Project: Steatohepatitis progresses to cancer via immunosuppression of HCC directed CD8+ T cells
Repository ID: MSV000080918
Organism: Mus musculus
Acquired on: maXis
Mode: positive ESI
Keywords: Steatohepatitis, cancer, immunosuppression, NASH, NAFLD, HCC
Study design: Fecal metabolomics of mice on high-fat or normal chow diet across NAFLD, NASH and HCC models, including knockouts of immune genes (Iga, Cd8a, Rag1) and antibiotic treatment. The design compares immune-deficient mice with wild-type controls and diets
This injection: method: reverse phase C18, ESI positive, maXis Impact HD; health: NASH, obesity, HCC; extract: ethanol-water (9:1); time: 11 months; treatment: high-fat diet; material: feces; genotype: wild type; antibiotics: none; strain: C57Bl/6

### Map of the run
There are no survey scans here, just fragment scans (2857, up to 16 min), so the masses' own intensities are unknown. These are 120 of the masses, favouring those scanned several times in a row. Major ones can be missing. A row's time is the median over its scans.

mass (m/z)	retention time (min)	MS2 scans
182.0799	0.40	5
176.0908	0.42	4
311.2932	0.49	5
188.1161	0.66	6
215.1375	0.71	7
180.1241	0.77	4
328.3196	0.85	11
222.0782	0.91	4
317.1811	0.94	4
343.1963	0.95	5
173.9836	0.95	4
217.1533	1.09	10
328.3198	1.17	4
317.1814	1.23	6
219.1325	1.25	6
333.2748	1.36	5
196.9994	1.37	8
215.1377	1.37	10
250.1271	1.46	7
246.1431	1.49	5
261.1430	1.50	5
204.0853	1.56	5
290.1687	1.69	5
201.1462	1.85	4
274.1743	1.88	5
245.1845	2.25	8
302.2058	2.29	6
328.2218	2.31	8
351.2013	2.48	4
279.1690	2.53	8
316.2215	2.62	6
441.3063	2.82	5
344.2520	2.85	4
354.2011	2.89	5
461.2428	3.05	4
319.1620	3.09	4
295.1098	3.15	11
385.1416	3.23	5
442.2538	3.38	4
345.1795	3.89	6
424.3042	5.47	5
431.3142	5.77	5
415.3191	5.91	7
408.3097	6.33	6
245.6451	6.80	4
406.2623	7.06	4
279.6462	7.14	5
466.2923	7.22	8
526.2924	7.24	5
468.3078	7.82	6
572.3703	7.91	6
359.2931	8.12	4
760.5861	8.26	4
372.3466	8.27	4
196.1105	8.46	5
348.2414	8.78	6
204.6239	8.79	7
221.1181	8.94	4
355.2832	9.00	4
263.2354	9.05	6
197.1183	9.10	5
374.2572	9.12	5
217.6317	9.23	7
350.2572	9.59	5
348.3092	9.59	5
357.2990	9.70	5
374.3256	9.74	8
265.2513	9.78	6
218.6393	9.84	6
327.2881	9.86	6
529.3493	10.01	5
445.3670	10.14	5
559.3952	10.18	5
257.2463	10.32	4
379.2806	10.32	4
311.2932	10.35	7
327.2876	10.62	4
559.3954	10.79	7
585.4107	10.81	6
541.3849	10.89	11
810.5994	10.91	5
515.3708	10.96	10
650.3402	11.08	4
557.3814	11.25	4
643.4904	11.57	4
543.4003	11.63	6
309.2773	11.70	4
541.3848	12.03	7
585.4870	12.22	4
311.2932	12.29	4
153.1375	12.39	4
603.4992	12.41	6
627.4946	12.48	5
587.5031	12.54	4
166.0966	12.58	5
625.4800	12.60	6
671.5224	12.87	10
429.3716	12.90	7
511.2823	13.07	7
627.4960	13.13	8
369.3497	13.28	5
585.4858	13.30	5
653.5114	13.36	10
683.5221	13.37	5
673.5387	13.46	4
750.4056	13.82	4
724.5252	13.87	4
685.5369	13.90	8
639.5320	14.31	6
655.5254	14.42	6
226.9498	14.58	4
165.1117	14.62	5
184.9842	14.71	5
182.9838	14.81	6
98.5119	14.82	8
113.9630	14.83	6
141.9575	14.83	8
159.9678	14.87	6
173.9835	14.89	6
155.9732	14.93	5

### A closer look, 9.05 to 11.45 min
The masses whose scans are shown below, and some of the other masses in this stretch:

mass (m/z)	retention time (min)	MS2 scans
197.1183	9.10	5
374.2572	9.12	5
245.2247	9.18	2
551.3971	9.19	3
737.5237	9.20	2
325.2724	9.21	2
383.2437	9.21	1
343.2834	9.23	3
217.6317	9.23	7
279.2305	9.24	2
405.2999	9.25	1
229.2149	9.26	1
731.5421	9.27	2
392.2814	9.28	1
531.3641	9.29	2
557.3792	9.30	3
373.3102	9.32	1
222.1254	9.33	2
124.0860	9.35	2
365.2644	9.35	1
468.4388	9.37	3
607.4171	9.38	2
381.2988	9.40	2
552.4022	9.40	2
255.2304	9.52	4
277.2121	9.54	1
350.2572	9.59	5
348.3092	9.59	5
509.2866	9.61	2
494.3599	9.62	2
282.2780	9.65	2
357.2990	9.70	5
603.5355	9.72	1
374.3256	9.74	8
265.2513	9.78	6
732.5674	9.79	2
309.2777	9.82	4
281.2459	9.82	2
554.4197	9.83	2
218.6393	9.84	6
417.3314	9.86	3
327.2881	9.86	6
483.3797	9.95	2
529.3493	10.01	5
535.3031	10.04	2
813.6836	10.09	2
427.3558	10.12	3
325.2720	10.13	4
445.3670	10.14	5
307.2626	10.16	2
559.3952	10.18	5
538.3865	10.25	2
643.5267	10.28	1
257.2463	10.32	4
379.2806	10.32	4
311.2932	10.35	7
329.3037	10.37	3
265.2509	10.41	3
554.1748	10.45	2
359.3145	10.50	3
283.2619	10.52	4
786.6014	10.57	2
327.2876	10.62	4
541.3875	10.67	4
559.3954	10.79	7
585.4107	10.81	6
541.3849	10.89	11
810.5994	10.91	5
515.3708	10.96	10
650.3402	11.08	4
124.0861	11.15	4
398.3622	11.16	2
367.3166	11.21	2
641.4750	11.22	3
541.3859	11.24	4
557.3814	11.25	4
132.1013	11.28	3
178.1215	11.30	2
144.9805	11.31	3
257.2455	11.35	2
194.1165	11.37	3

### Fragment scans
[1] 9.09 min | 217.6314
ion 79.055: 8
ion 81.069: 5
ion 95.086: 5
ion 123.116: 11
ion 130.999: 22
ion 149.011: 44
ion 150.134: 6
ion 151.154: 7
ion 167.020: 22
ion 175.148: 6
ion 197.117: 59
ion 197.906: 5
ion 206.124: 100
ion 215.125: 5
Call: No confident formula. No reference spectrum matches.

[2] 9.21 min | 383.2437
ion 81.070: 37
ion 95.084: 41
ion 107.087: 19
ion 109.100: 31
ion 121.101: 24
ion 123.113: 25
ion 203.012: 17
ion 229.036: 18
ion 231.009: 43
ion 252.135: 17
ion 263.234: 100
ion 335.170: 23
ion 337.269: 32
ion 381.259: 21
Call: Best ion formula, uncertain: C21H35O6+. The call may need more than this one scan. Much of the strong signal is not assigned to this ion.

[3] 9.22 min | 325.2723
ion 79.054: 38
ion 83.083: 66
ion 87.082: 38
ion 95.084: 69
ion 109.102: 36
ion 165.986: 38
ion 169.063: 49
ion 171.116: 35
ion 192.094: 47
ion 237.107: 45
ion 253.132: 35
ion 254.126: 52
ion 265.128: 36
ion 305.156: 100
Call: Fragments with one fitting formula: 109.102 C8H13+, 87.082 C5H11O+, 79.054 C6H7+. No confident formula. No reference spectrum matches.

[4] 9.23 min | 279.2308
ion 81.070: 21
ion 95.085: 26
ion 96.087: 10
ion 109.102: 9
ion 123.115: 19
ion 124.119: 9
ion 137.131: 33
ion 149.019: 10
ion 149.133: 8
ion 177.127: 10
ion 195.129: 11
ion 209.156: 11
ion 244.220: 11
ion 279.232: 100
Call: The ion is C18H31O2+.

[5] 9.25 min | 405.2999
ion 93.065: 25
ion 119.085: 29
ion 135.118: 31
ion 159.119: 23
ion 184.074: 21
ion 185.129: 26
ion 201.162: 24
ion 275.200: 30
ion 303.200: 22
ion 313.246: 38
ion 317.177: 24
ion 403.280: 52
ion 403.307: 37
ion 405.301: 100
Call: Fragments with one fitting formula: 135.118 C10H15+. No confident formula. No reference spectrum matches.

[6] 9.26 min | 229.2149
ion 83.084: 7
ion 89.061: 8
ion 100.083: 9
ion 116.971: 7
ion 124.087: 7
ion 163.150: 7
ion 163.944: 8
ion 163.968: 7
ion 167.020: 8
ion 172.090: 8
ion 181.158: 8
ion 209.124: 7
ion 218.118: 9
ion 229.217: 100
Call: Best ion formula, uncertain: C14H29O2+. A better scan would help confirm this.

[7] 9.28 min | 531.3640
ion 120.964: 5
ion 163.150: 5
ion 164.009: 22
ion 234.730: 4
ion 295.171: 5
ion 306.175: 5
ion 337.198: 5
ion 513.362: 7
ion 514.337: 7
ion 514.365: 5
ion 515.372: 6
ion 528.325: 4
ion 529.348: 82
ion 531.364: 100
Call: Best ion formula, uncertain: C30H52NaO6+. A better scan would help confirm this.

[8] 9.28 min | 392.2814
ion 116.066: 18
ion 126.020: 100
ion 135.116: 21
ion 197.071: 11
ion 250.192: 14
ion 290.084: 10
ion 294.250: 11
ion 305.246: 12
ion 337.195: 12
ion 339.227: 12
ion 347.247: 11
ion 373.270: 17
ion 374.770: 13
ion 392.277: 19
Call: Likely formula C20H41NO4S ([M+H]+, ion C20H42NO4S+). A better scan would help confirm this.
Annotated peaks: 392.277 precursor; 305.246 C20H33O2+; 135.116 C10H15+; 126.020 C2H8NO3S+

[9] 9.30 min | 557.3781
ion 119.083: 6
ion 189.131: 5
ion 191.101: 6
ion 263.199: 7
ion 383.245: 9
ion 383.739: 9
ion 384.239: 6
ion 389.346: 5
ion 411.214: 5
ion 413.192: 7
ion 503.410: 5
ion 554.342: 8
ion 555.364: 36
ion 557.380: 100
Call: Best ion formula, uncertain: C32H54NaO6+. A better scan would help confirm this.

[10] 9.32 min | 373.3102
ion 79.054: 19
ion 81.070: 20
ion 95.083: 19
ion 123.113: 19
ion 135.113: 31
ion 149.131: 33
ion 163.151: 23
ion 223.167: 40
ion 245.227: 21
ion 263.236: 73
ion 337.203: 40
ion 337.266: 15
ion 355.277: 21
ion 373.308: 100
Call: Best ion formula, uncertain: C25H41O2+. A better scan would help confirm this.

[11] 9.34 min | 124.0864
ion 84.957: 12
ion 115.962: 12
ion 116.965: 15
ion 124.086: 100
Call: Best ion formula, uncertain: C6H10N3+.

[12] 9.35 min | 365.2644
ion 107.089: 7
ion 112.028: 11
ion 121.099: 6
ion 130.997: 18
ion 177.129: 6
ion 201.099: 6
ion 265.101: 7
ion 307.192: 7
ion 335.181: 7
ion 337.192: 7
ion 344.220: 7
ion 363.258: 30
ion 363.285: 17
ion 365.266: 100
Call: The ion is C20H38NaO4+. This ion alone may not settle the call.

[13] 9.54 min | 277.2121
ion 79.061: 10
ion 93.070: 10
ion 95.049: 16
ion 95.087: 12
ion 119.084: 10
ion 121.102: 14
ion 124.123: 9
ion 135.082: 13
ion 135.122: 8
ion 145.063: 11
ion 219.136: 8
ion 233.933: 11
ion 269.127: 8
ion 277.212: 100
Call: The ion is C16H30NaO2+. This ion alone may not settle the call.
Annotated peaks: 277.212 precursor; 219.136 C12H20NaO2+ (C4H10 lost); 121.102 C9H13+; 95.087 C7H11+ (C9H19NaO2 lost); 95.049 C6H7O+; 93.070 C7H9+

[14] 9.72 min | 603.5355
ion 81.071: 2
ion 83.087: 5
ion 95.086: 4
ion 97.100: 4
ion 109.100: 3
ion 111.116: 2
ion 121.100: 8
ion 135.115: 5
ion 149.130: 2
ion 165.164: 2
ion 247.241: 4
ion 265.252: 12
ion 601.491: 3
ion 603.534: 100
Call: Best ion formula, uncertain: C39H71O4+.
Annotated peaks: 603.534 precursor; 265.252 C18H33O+; 247.241 C18H31+; 165.164 C12H21+; 135.115 C10H15+; 121.100 C9H13+; 111.116 C8H15+; 109.100 C8H13+; 97.100 C7H13+; 95.086 C7H11+; 83.087 C6H11+

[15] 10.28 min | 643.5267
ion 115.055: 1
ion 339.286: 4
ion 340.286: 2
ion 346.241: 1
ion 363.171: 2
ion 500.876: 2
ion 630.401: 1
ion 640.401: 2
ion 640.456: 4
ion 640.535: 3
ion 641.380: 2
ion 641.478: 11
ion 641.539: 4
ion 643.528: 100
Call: Best ion formula, uncertain: C41H71O5+.

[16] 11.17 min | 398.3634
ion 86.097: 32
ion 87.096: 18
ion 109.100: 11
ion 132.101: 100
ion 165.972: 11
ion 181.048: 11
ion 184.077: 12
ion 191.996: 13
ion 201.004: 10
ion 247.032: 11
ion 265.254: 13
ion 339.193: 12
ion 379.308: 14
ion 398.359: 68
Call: [M+H]+ of C24H47NO3; a weak lead is 4-methyl-2-(octadecanoylamino)pentanoic acid, CCCCCCCCCCCCCCCCCC(=O)NC(CC(C)C)C(=O)O or something close to it.

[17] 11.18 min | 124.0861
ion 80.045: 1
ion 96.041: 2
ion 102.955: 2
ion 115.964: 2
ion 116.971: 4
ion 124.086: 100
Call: Best ion formula, uncertain: C6H10N3+. A better scan would help confirm this.

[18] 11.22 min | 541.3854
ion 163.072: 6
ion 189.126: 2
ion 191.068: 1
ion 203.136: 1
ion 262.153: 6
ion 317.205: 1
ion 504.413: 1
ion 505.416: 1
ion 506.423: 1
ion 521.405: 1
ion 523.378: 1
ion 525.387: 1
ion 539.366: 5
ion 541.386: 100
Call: Best ion formula, uncertain: C34H53O5+. A better scan would help confirm this.

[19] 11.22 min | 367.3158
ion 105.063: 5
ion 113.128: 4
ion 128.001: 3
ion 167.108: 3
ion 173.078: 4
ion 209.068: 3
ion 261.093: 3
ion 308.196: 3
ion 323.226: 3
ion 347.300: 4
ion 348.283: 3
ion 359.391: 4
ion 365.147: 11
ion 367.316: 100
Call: Best ion formula, uncertain: C21H44NaO3+. A better scan would help confirm this.

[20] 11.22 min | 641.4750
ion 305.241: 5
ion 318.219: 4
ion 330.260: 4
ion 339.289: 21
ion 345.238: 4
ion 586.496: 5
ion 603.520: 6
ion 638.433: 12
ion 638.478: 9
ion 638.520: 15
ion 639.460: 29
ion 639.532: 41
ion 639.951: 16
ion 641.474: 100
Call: Best ion formula, uncertain: C40H65O6+. A better scan would help confirm this.

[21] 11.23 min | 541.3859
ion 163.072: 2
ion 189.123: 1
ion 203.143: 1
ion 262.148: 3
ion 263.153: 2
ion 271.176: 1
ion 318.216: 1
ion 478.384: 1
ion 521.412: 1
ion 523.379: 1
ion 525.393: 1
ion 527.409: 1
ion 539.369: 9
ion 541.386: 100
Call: Best ion formula, uncertain: C34H53O5+. A better scan would help confirm this.

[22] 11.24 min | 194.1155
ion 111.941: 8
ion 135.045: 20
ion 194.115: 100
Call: The ion is C11H16NO2+. A better scan would help confirm this.

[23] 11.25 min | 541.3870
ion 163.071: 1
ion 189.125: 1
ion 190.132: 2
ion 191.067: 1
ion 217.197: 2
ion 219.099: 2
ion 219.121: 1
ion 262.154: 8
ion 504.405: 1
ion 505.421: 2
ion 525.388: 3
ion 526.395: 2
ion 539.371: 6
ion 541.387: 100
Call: Best ion formula, uncertain: C34H53O5+. A better scan would help confirm this.

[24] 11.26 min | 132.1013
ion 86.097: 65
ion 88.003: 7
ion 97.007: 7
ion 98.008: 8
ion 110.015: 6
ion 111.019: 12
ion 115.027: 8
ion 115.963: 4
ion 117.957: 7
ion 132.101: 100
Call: [M+H]+ of C6H13NO2; a weak lead is Leucine, CC(C)CC(N)C(=O)O or something close to it. A better scan would help confirm this.
Annotated peaks: 132.101 precursor; 86.097 C5H12N+ (CH2O2 lost)

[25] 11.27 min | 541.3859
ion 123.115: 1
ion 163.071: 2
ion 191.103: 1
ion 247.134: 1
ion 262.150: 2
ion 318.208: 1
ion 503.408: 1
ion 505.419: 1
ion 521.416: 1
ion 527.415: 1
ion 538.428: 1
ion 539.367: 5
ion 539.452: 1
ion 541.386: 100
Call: Best ion formula, uncertain: C34H53O5+. A better scan would help confirm this.

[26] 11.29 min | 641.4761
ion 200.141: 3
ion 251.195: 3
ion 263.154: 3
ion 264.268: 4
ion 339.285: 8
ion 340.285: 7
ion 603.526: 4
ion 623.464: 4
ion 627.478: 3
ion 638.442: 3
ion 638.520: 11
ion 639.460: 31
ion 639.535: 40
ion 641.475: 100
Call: Best ion formula, uncertain: C40H65O6+.

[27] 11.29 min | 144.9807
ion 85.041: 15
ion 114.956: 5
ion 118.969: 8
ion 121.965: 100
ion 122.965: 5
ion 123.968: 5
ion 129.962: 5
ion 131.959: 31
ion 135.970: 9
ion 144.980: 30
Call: Likely inorganic or metal-containing ion. A better scan would help confirm this.

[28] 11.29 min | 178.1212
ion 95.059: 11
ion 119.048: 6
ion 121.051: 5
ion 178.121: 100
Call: Likely formula C11H15NO ([M+H]+, ion C11H16NO+). A better scan would help confirm this.
Annotated peaks: 178.121 precursor; 119.048 C8H7O+ (C3H9N lost)

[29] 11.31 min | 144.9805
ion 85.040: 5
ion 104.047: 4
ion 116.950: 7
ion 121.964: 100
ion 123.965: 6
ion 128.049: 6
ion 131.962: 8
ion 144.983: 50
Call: Likely inorganic or metal-containing ion. A better scan would help confirm this.

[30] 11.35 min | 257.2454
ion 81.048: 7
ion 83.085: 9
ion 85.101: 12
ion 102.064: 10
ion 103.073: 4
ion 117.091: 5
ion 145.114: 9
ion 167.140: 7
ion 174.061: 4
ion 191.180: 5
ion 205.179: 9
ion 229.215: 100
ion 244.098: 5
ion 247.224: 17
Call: Neutral losses: C2H4 to 229.215. Fragments with one fitting formula: 85.101 C6H13+, 83.085 C6H11+. Candidate ion formulas, none certain: C16H33O2+ 0.50. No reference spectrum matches.

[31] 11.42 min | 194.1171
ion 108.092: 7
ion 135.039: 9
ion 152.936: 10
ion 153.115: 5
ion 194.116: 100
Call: Best ion formula, uncertain: C11H16NO2+.

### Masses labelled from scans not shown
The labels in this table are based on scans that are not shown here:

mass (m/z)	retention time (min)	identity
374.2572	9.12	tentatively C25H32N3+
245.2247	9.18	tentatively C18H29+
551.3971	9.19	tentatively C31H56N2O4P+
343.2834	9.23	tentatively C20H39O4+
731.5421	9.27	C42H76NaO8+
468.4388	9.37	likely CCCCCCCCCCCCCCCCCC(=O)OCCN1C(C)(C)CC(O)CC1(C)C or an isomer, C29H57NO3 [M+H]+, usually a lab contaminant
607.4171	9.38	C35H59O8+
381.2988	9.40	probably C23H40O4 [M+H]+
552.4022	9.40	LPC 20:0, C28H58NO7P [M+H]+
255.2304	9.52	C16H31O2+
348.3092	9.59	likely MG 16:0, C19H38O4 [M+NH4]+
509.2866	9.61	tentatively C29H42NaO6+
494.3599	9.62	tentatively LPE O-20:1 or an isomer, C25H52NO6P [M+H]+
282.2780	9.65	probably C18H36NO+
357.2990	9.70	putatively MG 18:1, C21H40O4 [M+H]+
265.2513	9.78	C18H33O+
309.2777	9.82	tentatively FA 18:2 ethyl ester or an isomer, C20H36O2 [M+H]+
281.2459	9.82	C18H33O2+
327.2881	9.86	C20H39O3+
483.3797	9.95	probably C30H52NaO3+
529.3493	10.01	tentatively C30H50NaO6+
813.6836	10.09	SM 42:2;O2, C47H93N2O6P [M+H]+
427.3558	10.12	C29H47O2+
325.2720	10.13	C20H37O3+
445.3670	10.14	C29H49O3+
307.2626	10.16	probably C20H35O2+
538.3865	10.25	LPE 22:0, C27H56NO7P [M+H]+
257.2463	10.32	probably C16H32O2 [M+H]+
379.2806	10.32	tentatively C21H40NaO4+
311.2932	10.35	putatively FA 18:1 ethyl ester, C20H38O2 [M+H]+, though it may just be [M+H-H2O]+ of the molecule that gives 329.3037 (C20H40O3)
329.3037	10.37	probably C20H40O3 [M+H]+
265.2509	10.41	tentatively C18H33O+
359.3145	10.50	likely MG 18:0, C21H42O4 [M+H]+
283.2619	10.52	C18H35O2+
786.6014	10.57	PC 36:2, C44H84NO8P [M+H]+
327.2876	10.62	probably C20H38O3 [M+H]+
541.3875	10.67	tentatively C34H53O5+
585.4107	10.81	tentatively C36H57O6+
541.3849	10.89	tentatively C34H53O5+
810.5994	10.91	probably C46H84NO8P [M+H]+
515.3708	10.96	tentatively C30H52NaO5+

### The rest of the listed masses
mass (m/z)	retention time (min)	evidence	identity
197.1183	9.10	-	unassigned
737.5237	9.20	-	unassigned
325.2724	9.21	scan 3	unassigned
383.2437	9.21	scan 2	tentatively C21H35O6+ (the spectrum may be mixed)
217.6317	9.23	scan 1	unassigned
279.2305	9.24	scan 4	probably C18H31O2+
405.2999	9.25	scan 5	unassigned
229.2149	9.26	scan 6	tentatively C14H29O2+
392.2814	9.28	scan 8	probably C20H41NO4S [M+H]+
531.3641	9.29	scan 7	tentatively C30H52NaO6+
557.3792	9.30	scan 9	tentatively C32H54NaO6+
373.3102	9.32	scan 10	tentatively C25H41O2+
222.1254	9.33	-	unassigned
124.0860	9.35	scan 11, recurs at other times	tentatively C6H10N3+ (perhaps background, or a peak's tail)
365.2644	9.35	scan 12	probably C20H38NaO4+
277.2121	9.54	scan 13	probably C16H30NaO2+
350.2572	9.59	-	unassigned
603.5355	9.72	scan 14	tentatively C39H71O4+
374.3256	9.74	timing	probably [M+NH4]+ of the molecule that gives 357.2990 (putatively MG 18:1)
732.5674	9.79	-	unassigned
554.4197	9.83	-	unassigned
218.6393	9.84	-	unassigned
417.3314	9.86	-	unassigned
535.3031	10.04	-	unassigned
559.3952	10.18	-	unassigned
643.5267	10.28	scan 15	tentatively C41H71O5+
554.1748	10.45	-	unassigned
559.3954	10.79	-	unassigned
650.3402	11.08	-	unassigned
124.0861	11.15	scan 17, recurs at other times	tentatively C6H10N3+ (perhaps background, or a peak's tail)
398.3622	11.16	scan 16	tentatively 4-methyl-2-(octadecanoylamino)pentanoic acid or an isomer, C24H47NO3 [M+H]+
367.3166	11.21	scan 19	tentatively C21H44NaO3+
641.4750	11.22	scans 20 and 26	tentatively C40H65O6+
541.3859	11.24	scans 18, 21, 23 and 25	tentatively C34H53O5+
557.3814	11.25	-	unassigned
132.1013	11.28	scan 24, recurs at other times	tentatively Leucine or an isomer, C6H13NO2 [M+H]+ (perhaps background, or a peak's tail)
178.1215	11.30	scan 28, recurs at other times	probably C11H15NO [M+H]+ (perhaps background, or a peak's tail)
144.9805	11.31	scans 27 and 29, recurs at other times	probably an inorganic or metal-containing ion (perhaps background, or a peak's tail)
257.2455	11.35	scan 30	unassigned
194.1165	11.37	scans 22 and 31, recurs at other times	probably C11H16NO2+ (perhaps background, or a peak's tail)

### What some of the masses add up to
- At 9.70 min, 2 masses probably come from one molecule, putatively MG 18:1 (C21H40O4): 357.2990 [M+H]+ and 374.3256 [M+NH4]+.